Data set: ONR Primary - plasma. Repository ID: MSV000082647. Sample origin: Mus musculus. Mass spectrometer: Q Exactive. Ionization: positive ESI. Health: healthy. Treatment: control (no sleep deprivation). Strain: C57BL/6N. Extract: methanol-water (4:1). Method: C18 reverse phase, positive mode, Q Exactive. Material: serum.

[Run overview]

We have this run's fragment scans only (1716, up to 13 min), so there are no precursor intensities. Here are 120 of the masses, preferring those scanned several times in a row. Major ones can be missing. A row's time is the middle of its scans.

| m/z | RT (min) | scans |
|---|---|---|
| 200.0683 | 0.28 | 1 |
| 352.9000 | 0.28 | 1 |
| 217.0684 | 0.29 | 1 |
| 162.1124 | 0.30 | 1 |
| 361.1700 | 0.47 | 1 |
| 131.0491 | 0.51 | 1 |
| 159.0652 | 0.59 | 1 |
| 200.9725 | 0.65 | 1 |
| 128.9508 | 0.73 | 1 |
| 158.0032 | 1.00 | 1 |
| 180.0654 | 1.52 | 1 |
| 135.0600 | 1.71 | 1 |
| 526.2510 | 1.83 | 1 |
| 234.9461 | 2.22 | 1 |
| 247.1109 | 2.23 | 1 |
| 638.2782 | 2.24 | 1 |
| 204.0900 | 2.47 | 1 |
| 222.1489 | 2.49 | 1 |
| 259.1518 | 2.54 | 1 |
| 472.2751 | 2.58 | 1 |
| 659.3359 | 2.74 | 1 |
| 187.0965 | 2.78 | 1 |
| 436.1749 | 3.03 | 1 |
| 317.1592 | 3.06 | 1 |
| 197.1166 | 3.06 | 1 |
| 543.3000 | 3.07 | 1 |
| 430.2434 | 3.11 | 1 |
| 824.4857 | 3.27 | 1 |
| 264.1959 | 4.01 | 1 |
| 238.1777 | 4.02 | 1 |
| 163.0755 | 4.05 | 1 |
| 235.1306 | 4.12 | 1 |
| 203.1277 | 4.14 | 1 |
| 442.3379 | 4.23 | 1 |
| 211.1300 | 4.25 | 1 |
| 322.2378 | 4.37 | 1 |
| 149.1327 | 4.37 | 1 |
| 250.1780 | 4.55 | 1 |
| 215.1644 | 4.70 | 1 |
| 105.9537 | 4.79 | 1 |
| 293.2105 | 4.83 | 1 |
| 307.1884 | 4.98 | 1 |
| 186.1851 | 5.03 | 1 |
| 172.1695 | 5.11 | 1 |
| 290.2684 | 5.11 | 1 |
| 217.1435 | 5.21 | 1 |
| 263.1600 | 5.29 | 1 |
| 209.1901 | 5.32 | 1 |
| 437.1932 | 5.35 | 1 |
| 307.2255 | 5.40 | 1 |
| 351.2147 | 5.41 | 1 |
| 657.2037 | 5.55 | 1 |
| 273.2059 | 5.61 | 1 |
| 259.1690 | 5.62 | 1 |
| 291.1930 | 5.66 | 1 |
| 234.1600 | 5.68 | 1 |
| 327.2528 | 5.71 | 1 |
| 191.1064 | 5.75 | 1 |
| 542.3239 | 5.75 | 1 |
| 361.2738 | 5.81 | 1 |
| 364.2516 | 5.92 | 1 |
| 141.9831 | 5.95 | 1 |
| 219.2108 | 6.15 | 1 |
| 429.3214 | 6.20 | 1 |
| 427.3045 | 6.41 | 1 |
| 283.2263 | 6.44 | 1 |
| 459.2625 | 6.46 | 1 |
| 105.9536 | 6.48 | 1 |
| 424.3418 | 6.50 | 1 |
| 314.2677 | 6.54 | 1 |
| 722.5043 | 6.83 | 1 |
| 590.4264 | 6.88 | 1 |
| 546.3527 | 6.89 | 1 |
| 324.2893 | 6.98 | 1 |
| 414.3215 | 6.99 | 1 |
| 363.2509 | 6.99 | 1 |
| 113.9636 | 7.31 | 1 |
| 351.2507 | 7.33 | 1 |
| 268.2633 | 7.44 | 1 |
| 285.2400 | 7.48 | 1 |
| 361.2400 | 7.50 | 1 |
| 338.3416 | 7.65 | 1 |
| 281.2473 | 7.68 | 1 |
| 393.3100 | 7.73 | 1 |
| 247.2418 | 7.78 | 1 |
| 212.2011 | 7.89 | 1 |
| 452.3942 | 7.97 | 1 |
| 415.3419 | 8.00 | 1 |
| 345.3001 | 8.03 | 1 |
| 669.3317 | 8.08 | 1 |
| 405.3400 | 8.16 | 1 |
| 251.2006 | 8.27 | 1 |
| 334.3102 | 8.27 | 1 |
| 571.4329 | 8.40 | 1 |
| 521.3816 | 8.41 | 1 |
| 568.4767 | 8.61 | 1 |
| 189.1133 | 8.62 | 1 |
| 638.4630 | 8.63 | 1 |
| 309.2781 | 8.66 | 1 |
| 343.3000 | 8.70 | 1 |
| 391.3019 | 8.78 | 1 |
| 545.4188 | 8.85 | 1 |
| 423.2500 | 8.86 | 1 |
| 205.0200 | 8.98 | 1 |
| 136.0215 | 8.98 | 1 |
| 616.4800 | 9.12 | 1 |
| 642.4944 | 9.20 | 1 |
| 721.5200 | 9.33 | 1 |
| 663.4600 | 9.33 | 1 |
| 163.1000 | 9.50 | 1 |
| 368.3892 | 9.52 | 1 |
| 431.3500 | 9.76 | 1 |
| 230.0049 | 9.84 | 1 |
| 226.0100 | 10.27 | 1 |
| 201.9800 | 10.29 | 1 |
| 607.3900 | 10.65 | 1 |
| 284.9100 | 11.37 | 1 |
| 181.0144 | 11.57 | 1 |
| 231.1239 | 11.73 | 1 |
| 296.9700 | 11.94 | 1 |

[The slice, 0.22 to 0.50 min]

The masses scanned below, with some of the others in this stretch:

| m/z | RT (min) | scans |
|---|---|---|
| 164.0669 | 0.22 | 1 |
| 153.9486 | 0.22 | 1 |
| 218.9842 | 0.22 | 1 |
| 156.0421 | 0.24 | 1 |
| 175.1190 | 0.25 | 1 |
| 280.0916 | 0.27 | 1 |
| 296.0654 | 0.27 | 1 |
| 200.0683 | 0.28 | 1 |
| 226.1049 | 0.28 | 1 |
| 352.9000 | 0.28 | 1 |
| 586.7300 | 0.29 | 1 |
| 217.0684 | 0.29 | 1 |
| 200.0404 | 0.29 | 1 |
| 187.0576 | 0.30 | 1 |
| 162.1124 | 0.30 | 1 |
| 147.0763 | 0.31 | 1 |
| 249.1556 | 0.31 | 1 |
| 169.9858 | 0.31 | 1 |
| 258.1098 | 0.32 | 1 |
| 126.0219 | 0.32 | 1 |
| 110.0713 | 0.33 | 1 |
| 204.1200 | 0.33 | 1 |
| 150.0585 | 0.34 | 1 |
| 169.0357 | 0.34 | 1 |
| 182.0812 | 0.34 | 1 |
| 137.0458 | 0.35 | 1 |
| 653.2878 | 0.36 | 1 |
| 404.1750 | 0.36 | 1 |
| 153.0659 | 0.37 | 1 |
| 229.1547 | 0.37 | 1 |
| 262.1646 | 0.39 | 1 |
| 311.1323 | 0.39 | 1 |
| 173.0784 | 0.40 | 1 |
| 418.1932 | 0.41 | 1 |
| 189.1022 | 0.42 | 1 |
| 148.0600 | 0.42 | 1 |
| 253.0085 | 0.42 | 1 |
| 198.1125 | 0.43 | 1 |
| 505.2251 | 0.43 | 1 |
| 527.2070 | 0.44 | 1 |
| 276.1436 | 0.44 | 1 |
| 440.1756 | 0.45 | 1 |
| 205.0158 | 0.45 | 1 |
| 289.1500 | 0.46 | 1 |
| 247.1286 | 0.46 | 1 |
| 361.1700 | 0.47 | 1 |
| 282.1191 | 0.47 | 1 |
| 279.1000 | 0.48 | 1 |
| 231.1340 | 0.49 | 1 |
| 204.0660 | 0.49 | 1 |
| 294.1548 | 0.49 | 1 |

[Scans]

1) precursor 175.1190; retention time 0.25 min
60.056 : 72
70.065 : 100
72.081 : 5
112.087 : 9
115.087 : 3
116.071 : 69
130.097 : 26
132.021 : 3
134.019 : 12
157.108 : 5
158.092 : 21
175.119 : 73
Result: Neutral formula C6H14N4O2 ([M+H]+); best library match Arginine, SMILES N=C(N)NCCCC(N)C(=O)O. Class: Carboxylic acids and derivatives.
Peak formulas, by exact mass:
  70.065 C4H8N+ (loss of C2H7N3O2)
  72.081 C4H10N+ (loss of C2H5N3O2)
  112.087 C5H10N3+ (loss of CH5NO2)
  115.087 C5H11N2O+ (loss of CH4N2O)
  116.071 C5H10NO2+ (*CCCC(N)C(=O)O)
  130.097 C5H12N3O+ (loss of CH3NO)
  157.108 C6H13N4O+ (loss of H2O)
  158.092 C6H12N3O2+ (loss of NH3)
  175.119 precursor

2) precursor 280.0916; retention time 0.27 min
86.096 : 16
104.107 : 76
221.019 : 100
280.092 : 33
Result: Best structure, with high confidence: Glycero-3-phosphocholine, C[N+](C)(C)CCOP(=O)([O-])OCC(O)CO (C8H20NO6P, [M+Na]+). Class: Glycerophospholipids.
Candidates for C8H20NO6P [M+Na]+, with the chance of each:
  Glycero-3-phosphocholine, C[N+](C)(C)CCOP(=O)([O-])OCC(O)CO, p=98%
  none of these, p=2%
Peak formulas, by exact mass:
  86.096 C5H12N+ (loss of C3H8NaO6P)
  104.107 C5H14NO+ choline
  221.019 C5H11NaO6P+ (*CCOP(=O)([O-])OCC(O)CO)
  280.092 precursor

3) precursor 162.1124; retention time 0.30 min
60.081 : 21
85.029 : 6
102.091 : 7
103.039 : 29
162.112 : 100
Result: Ion formula C7H16NO3+; adduct and structure open.
Peak formulas, by exact mass:
  60.081 C3H10N+ (loss of C4H6O3)
  85.029 C4H5O2+
  102.091 C5H12NO+ (loss of C2H4O2)
  103.039 C4H7O3+ (loss of C3H9N)
  162.112 precursor

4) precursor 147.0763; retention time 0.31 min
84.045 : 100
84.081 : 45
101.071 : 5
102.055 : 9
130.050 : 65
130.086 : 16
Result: [M+H]+ of Glutamine (C5H10N2O3); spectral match. N=C(O)CCC(N)C(=O)O. Compound class: Carboxylic acids and derivatives.
Peak formulas, by exact mass:
  84.045 C4H6NO+ (loss of CH5NO2)
  101.071 C4H9N2O+ (loss of CH2O2)
  102.055 C4H8NO2+ (loss of CH3NO)
  130.050 C5H8NO3+ (loss of NH3)

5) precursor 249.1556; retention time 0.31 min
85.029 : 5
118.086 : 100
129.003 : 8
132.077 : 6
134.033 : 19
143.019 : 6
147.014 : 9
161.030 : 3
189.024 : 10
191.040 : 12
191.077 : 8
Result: Ion formula C9H21N4O4+; adduct and structure open. This ion alone may not settle the call.
Peak formulas, by exact mass:
  85.029 C4H5O2+ (loss of C5H16N4O2)
  118.086 C5H12NO2+ (loss of C4H9N3O2)
  132.077 C4H10N3O2+ (loss of C5H11NO2)

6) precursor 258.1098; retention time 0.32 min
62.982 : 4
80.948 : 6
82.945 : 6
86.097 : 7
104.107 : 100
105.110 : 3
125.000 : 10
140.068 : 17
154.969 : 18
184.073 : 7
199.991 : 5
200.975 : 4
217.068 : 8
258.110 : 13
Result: Comes out with scan 2, and together they fit one molecule, C8H20NO6P, as [M+Na]+ there and [M+H]+ here. So this ion is probably C8H21NO6P+.
Peak formulas, by exact mass:
  86.097 C5H12N+ (loss of C3H9O6P)
  104.107 C5H14NO+ (loss of C3H7O5P)
  125.000 C2H6O4P+ (loss of C6H15NO2)
  184.073 C5H15NO4P+ (loss of C3H6O2)
  258.110 precursor

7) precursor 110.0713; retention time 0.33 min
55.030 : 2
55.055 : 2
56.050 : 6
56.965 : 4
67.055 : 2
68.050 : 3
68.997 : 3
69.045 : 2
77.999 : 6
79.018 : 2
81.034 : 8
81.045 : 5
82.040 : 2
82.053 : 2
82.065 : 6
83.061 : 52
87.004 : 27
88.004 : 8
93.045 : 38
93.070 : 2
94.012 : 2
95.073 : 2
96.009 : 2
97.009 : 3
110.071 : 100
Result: Likely formula C5H7N3 ([M+H]+, ion C5H8N3+).
Candidates for C5H7N3 [M+H]+, with the chance of each:
  3,4-diaminopyridine, N=c1cc[nH]cc1N, p=20%
  3-methylpyrazin-2-amine, Cc1nccnc1N, p=4%
  none of these, p=76%
Peak formulas, by exact mass:
  55.055 C4H7+ (loss of CHN3)
  56.050 C3H6N+ (loss of C2H2N2)
  68.050 C4H6N+ (loss of CH2N2)
  69.045 C3H5N2+ (loss of C2H3N)
  81.045 C4H5N2+ (loss of CH3N)
  83.061 C4H7N2+ (loss of HCN)
  93.045 C5H5N2+ (loss of NH3)
  110.071 precursor

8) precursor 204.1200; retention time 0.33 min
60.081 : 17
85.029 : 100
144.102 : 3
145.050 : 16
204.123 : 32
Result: Ion formula C9H18NO4+; adduct and structure open.
Peak formulas, by exact mass:
  60.081 C3H10N+ (loss of C6H8O4)
  85.029 C4H5O2+ (loss of C5H13NO2)
  145.050 C6H9O4+ (loss of C3H9N)
  204.123 precursor

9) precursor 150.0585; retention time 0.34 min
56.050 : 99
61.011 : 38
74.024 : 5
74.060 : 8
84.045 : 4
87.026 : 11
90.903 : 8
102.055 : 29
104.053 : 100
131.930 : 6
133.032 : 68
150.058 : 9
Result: Neutral formula C5H11NO2S ([M+H]+); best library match Methionine, SMILES CSCCC(N)C(=O)O. Class: Organic acids and derivatives > Carboxylic acids and derivatives.
Peak formulas, by exact mass:
  56.050 C3H6N+ (loss of C2H6O2S)
  61.011 C2H5S+ (loss of C3H7NO2)
  74.024 C2H4NO2+ (loss of C3H8S)
  74.060 C3H8NO+ (loss of C2H4OS)
  84.045 C4H6NO+
  87.026 C4H7S+ (loss of CH5NO2)
  102.055 C4H8NO2+ (loss of CH4S)
  104.053 C4H10NS+ (loss of CH2O2)
  133.032 C5H9O2S+ (loss of NH3)
  150.058 precursor

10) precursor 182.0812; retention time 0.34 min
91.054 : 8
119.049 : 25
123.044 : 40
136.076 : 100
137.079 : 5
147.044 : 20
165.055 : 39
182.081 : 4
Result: [M+H]+ of Tyrosine (C9H11NO3); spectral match. NC(Cc1ccc(O)cc1)C(=O)O.
Peak formulas, by exact mass:
  91.054 C7H7+ (loss of C2H5NO3)
  119.049 C8H7O+ (loss of CH5NO2)
  123.044 C7H7O2+ (loss of C2H5NO)
  136.076 C8H10NO+ (loss of CH2O2)
  147.044 C9H7O2+ (loss of H2O + NH3)
  165.055 C9H9O3+ (loss of NH3)
  182.081 precursor

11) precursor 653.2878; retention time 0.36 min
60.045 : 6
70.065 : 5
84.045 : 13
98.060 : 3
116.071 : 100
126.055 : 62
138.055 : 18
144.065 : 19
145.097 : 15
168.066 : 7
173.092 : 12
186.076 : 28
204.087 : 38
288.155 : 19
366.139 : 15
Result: Likely formula C26H44N4O15 ([M+H]+, ion C26H45N4O15+). Class: Polypeptides.
Candidates for C26H44N4O15 [M+H]+, with the chance of each:
  CC(=O)NC1C(OC(C)C(N)C(=O)NC(C)C(=O)N2CCCC2C(=O)O)OC(CO)C(O)C1OC1OC(CO)C(O)C(O)C1O (in silico), p=18%
  none of these, p=82%
Peak formulas, by exact mass:
  60.045 C2H6NO+
  70.065 C4H8N+
  84.045 C4H6NO+
  116.071 C5H10NO2+
  126.055 C6H8NO2+
  138.055 C7H8NO2+
  144.065 C6H10NO3+
  145.097 C6H13N2O2+
  168.066 C8H10NO3+
  173.092 C7H13N2O3+
  186.076 C8H12NO4+
  204.087 C8H14NO5+
  288.155 C12H22N3O5+
  366.139 C14H24NO10+

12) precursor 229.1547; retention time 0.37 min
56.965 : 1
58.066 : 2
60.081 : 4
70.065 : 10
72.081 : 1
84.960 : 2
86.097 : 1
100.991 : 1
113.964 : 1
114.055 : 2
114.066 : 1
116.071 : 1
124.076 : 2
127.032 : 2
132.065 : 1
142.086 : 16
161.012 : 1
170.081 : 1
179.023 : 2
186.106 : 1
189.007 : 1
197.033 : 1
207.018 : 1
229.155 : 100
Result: Ion formula C11H21N2O3+; adduct and structure open. Class: Carboxylic acids and derivatives.
Peak formulas, by exact mass:
  58.066 C3H8N+ (loss of C8H13NO3)
  60.081 C3H10N+ (loss of C8H11NO3)
  70.065 C4H8N+ (loss of C7H13NO3)
  72.081 C4H10N+ (loss of C7H11NO3)
  86.097 C5H12N+ (loss of C6H9NO3)
  114.055 C5H8NO2+ (loss of C6H13NO)
  124.076 C7H10NO+ (loss of C4H11NO2)
  142.086 C7H12NO2+ (loss of C4H9NO)
  170.081 C8H12NO3+ (loss of C3H9N)
  229.155 precursor

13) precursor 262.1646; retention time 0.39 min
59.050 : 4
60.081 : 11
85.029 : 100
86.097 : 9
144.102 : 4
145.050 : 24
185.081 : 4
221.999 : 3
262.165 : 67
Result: Lipid: CAR 5:0;O (C12H23NO5, [M+H]+).
Peak formulas, by exact mass:
  59.050 C3H7O+
  60.081 C3H10N+
  85.029 C4H5O2+ (loss of C8H19NO3)
  86.097 C5H12N+ (loss of C7H12O5)
  145.050 C6H9O4+ (loss of C6H15NO)
  262.165 precursor

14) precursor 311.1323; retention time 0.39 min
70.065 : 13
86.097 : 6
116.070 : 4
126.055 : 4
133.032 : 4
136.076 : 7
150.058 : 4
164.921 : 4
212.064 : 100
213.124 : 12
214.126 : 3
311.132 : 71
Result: Likely formula C11H20N4O5 ([M+Na]+, ion C11H20N4NaO5+).
Peak formulas, by exact mass:
  70.065 C4H8N+
  86.097 C5H12N+
  126.055 C6H8NO2+ (loss of C5H12N3NaO3)
  136.076 C8H10NO+ (loss of C3H10N3NaO4)
  212.064 C6H11N3NaO4+ (loss of C5H9NO)
  213.124 C10H17N2O3+ (loss of CH3N2NaO2)
  311.132 precursor

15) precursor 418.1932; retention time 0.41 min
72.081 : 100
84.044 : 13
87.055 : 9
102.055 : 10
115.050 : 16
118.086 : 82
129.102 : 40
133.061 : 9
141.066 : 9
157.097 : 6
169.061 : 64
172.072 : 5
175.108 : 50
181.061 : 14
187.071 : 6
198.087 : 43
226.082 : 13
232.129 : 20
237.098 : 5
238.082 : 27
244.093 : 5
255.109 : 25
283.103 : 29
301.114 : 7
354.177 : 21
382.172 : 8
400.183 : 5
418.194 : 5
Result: Likely formula C16H27N5O8 ([M+H]+, ion C16H28N5O8+). Class: Polypeptides.
Candidates for C16H27N5O8 [M+H]+, with the chance of each:
  CC(C)C(NC(=O)CNC(=O)CNC(=O)CNC(=O)C(N)CCC(=O)O)C(=O)O (in silico), p=21%
  none of these, p=79%
Peak formulas, by exact mass:
  72.081 C4H10N+
  84.044 C4H6NO+
  87.055 C3H7N2O+
  102.055 C4H8NO2+
  115.050 C4H7N2O2+
  118.086 C5H12NO2+
  129.102 C6H13N2O+
  133.061 C4H9N2O3+
  141.066 C6H9N2O2+
  157.097 C7H13N2O2+
  169.061 C7H9N2O3+
  172.072 C6H10N3O3+
  175.108 C7H15N2O3+
  181.061 C8H9N2O3+
  187.071 C7H11N2O4+
  198.087 C8H12N3O3+
  226.082 C9H12N3O4+ (loss of C7H16N2O4)
  232.129 C9H18N3O4+ (loss of C7H10N2O4)
  237.098 C10H13N4O3+ (loss of C6H15NO5)
  238.082 C10H12N3O4+ (loss of C6H16N2O4)
  244.093 C9H14N3O5+ (loss of C7H14N2O3)
  283.103 C11H15N4O5+ (loss of C5H13NO3)
  301.114 C11H17N4O6+ (loss of C5H11NO2)
  354.177 C15H24N5O5+ (loss of CH2O2 + H2O)
  382.172 C16H24N5O6+ (loss of 2 H2O)
  400.183 C16H26N5O7+ (loss of H2O)
  418.194 precursor

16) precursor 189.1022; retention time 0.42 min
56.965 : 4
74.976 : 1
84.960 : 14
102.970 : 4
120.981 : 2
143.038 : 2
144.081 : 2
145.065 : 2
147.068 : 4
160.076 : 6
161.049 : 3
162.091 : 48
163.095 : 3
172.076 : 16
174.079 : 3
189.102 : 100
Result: Ion formula C11H13N2O+; adduct and structure open.
Peak formulas, by exact mass:
  144.081 C10H10N+ (loss of CH3NO)
  160.076 C10H10NO+ (loss of CH3N)
  162.091 C10H12NO+ (loss of HCN)
  172.076 C11H10NO+ (loss of NH3)
  189.102 precursor

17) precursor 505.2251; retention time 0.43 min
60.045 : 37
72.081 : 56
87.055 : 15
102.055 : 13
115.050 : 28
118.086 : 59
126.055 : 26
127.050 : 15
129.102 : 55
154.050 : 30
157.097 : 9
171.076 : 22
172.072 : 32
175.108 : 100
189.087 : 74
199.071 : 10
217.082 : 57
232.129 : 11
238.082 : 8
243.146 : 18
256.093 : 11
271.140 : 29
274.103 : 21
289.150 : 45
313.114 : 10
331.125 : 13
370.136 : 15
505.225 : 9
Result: Likely formula C19H32N6O10 ([M+H]+, ion C19H33N6O10+).
Candidates for C19H32N6O10 [M+H]+, with the chance of each:
  CC(C)C(NC(=O)CNC(=O)CNC(=O)CNC(=O)C(CCC(=O)O)NC(=O)C(N)CO)C(=O)O (in silico), p=19%
  none of these, p=81%
Peak formulas, by exact mass:
  60.045 C2H6NO+
  72.081 C4H10N+
  87.055 C3H7N2O+
  102.055 C4H8NO2+
  115.050 C4H7N2O2+
  118.086 C5H12NO2+
  126.055 C6H8NO2+
  127.050 C5H7N2O2+
  129.102 C6H13N2O+
  154.050 C7H8NO3+
  157.097 C7H13N2O2+
  171.076 C7H11N2O3+
  172.072 C6H10N3O3+
  175.108 C7H15N2O3+
  189.087 C7H13N2O4+
  199.071 C8H11N2O4+
  217.082 C8H13N2O5+
  232.129 C9H18N3O4+
  238.082 C10H12N3O4+
  243.146 C10H19N4O3+
  256.093 C10H14N3O5+
  271.140 C11H19N4O4+
  274.103 C10H16N3O6+
  289.150 C11H21N4O5+
  331.125 C12H19N4O7+ (loss of C7H14N2O3)
  370.136 C14H20N5O7+ (loss of C5H13NO3)
  505.225 precursor

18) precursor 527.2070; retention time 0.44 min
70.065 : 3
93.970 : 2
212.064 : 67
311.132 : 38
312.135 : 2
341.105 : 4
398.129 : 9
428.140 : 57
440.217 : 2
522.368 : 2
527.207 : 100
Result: Appears at about the same time as scan 17, and the two masses fit one molecule, C19H32N6O10, as [M+H]+ there and [M+Na]+ here. So this ion is probably C19H32N6NaO10+.
Peak formulas, by exact mass:
  212.064 C6H11N3NaO4+
  341.105 C8H17N6O9+ (loss of C11H15NaO)
  527.207 precursor

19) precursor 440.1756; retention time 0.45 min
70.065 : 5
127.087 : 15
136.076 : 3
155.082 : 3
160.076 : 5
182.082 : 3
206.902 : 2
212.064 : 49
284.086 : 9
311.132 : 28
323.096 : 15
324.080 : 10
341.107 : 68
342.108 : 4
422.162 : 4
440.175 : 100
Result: Comes out with scan 15, and the two masses fit one molecule, C16H27N5O8, as [M+H]+ there and [M+Na]+ here. That would make the ion C16H27N5NaO8+.
Candidates for C16H27N5O8 [M+Na]+, with the chance of each:
  CC(C)C(NC(=O)CNC(=O)C(CC(N)=O)NC(=O)CCC(N)C(=O)O)C(=O)O (in silico), p=11%
  none of these, p=89%
Peak formulas, by exact mass:
  70.065 C4H8N+
  127.087 C6H11N2O+
  136.076 C8H10NO+
  155.082 C7H11N2O2+
  160.076 C10H10NO+
  182.082 C9H12NO3+
  212.064 C6H11N3NaO4+
  284.086 C9H15N3NaO6+ (loss of C7H12N2O2)
  311.132 C11H20N4NaO5+ (loss of C5H7NO3)
  323.096 C11H16N4NaO6+ (loss of C5H11NO2)
  324.080 C11H15N3NaO7+ (loss of C5H12N2O)
  341.107 C11H18N4NaO7+ (loss of C5H9NO)
  440.175 precursor

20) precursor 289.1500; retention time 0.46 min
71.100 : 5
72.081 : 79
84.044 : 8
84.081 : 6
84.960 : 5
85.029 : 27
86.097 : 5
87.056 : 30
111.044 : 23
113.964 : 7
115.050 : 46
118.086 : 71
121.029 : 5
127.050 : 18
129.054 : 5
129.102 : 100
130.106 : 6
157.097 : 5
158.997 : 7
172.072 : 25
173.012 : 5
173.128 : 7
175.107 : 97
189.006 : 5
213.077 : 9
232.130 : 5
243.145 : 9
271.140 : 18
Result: Comes out with scan 14, and the two masses fit one molecule, C11H20N4O5, as [M+Na]+ there and [M+H]+ here. That would make the ion C11H21N4O5+.
Candidates for C11H20N4O5 [M+H]+, with the chance of each:
  CC(C)C(NC(=O)CNC(=O)CNC(=O)CN)C(=O)O (in silico), p=22%
  none of these, p=78%
Peak formulas, by exact mass:
  72.081 C4H10N+
  84.044 C4H6NO+
  84.081 C5H10N+
  85.029 C4H5O2+
  86.097 C5H12N+
  87.056 C3H7N2O+
  111.044 C6H7O2+ (loss of C5H14N4O3)
  115.050 C4H7N2O2+ (loss of C7H14N2O3)
  118.086 C5H12NO2+ (loss of C6H9N3O3)
  121.029 C7H5O2+
  127.050 C5H7N2O2+ (loss of C6H14N2O3)
  129.102 C6H13N2O+ (loss of C5H8N2O4)
  157.097 C7H13N2O2+ (loss of C4H8N2O3)
  172.072 C6H10N3O3+ (loss of C5H11NO2)
  173.128 C8H17N2O2+ (loss of C3H4N2O3)
  175.107 C7H15N2O3+ (loss of C4H6N2O2)
  243.145 C10H19N4O3+ (loss of CH2O2)
  271.140 C11H19N4O4+ (loss of H2O)

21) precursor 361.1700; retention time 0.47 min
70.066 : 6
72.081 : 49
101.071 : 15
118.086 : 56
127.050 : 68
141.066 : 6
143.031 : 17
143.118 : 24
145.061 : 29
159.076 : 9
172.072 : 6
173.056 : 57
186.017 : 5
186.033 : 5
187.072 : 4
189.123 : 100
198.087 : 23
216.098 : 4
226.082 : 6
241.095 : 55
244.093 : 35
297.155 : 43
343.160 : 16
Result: Likely formula C14H24N4O7 ([M+H]+, ion C14H25N4O7+).
Candidates for C14H24N4O7 [M+H]+, with the chance of each:
  CC(NC(=O)C(CC(=O)O)NC(=O)CN)C(=O)NC(C(=O)O)C(C)C (in silico), p=19%
  none of these, p=81%
Peak formulas, by exact mass:
  70.066 C4H8N+
  72.081 C4H10N+
  101.071 C4H9N2O+
  118.086 C5H12NO2+
  127.050 C5H7N2O2+
  141.066 C6H9N2O2+
  143.118 C7H15N2O+
  145.061 C5H9N2O3+
  159.076 C6H11N2O3+
  172.072 C6H10N3O3+ (loss of C8H15NO4)
  173.056 C6H9N2O4+ (loss of C8H16N2O3)
  187.072 C7H11N2O4+ (loss of C7H14N2O3)
  189.123 C8H17N2O3+ (loss of C6H8N2O4)
  198.087 C8H12N3O3+ (loss of C6H13NO4)
  216.098 C8H14N3O4+ (loss of C6H11NO3)
  226.082 C9H12N3O4+ (loss of C5H13NO3)
  241.095 C11H15NO5+•
  244.093 C9H14N3O5+ (loss of C5H11NO2)
  297.155 C13H21N4O4+ (loss of CH2O2 + H2O)
  343.160 C14H23N4O6+ (loss of H2O)

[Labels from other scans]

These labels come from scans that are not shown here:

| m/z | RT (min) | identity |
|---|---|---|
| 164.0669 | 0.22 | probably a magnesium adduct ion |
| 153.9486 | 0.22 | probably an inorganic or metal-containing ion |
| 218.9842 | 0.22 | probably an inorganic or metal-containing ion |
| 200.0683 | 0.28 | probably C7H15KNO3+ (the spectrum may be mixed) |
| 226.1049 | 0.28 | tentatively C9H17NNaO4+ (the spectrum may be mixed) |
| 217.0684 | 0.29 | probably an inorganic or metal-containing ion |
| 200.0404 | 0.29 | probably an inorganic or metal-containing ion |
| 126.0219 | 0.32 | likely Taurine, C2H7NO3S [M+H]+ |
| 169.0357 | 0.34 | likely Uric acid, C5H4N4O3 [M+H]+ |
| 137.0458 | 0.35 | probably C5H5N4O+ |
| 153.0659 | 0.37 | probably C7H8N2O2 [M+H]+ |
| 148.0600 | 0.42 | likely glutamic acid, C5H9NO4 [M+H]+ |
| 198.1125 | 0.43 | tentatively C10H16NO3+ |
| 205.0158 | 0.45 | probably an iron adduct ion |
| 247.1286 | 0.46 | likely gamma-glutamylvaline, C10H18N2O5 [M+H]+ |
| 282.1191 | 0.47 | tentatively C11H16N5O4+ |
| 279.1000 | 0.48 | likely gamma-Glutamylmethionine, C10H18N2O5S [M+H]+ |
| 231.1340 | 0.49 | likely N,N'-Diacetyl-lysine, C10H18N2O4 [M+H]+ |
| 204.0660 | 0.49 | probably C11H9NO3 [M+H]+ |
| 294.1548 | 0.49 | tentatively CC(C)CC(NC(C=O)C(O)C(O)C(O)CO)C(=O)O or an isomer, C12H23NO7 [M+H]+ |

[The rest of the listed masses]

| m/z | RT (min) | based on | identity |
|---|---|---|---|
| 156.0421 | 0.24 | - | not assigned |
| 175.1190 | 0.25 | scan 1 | putatively Arginine, C6H14N4O2 [M+H]+ |
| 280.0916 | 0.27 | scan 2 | Glycero-3-phosphocholine, C8H20NO6P [M+Na]+ |
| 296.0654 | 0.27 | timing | probably [M+K]+ of the molecule that gives 280.0916 (Glycero-3-phosphocholine) |
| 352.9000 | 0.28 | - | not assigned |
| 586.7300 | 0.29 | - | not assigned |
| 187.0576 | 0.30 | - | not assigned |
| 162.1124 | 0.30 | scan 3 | C7H16NO3+ |
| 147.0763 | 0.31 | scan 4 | putatively Glutamine, C5H10N2O3 [M+H]+ |
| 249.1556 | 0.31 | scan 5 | probably C9H21N4O4+ |
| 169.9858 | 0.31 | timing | probably [M+2Na-H]+ of the molecule that gives 126.0219 (likely Taurine) |
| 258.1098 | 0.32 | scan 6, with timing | probably [M+H]+ of the molecule that gives 280.0916 (Glycero-3-phosphocholine) |
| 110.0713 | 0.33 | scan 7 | probably C5H7N3 [M+H]+ |
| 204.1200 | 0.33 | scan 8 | C9H18NO4+ |
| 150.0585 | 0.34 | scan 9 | putatively Methionine, C5H11NO2S [M+H]+ |
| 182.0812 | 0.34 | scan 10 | putatively Tyrosine, C9H11NO3 [M+H]+ |
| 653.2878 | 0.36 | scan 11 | probably C26H44N4O15 [M+H]+ |
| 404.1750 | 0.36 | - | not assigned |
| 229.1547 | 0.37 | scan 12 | C11H21N2O3+ |
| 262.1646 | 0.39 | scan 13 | CAR 5:0;O, C12H23NO5 [M+H]+ |
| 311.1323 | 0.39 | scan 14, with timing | probably [M+Na]+ of the molecule that gives 289.1500 (C11H20N4O5) |
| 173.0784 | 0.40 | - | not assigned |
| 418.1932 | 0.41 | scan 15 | probably C16H27N5O8 [M+H]+ |
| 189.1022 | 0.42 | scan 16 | C11H13N2O+ |
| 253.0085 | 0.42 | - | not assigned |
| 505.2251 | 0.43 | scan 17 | probably C19H32N6O10 [M+H]+ |
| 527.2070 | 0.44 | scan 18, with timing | probably [M+Na]+ of the molecule that gives 505.2251 (C19H32N6O10) |
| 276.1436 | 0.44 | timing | probably [M+H-H2O]+ of the molecule that gives 294.1548 (tentatively CC(C)CC(NC(C=O)C(O)C(O)C(O)CO)C(=O)O or an isomer) |
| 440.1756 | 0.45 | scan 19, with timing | probably [M+Na]+ of the molecule that gives 418.1932 (C16H27N5O8) |
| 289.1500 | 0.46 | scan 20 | probably C11H20N4O5 [M+H]+ |
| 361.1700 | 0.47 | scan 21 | probably C14H24N4O7 [M+H]+ |

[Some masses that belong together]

- At 0.27 min, 3 masses probably come from one molecule, Glycero-3-phosphocholine (C8H20NO6P): 280.0916 [M+Na]+, 258.1098 [M+H]+ and 296.0654 [M+K]+.
- At 0.32 min, 2 masses probably come from one molecule, likely Taurine (C2H7NO3S): 126.0219 [M+H]+ and 169.9858 [M+2Na-H]+.
- At 0.41 min, 2 masses probably come from one molecule, C16H27N5O8: 418.1932 [M+H]+ and 440.1756 [M+Na]+.
- At 0.43 min, 2 masses probably come from one molecule, C19H32N6O10: 505.2251 [M+H]+ and 527.2070 [M+Na]+.
- At 0.46 min, 2 masses probably come from one molecule, C11H20N4O5: 289.1500 [M+H]+ and 311.1323 [M+Na]+.
- At 0.49 min, 2 masses probably come from one molecule, tentatively CC(C)CC(NC(C=O)C(O)C(O)C(O)CO)C(=O)O or an isomer (C12H23NO7): 294.1548 [M+H]+ and 276.1436 [M+H-H2O]+.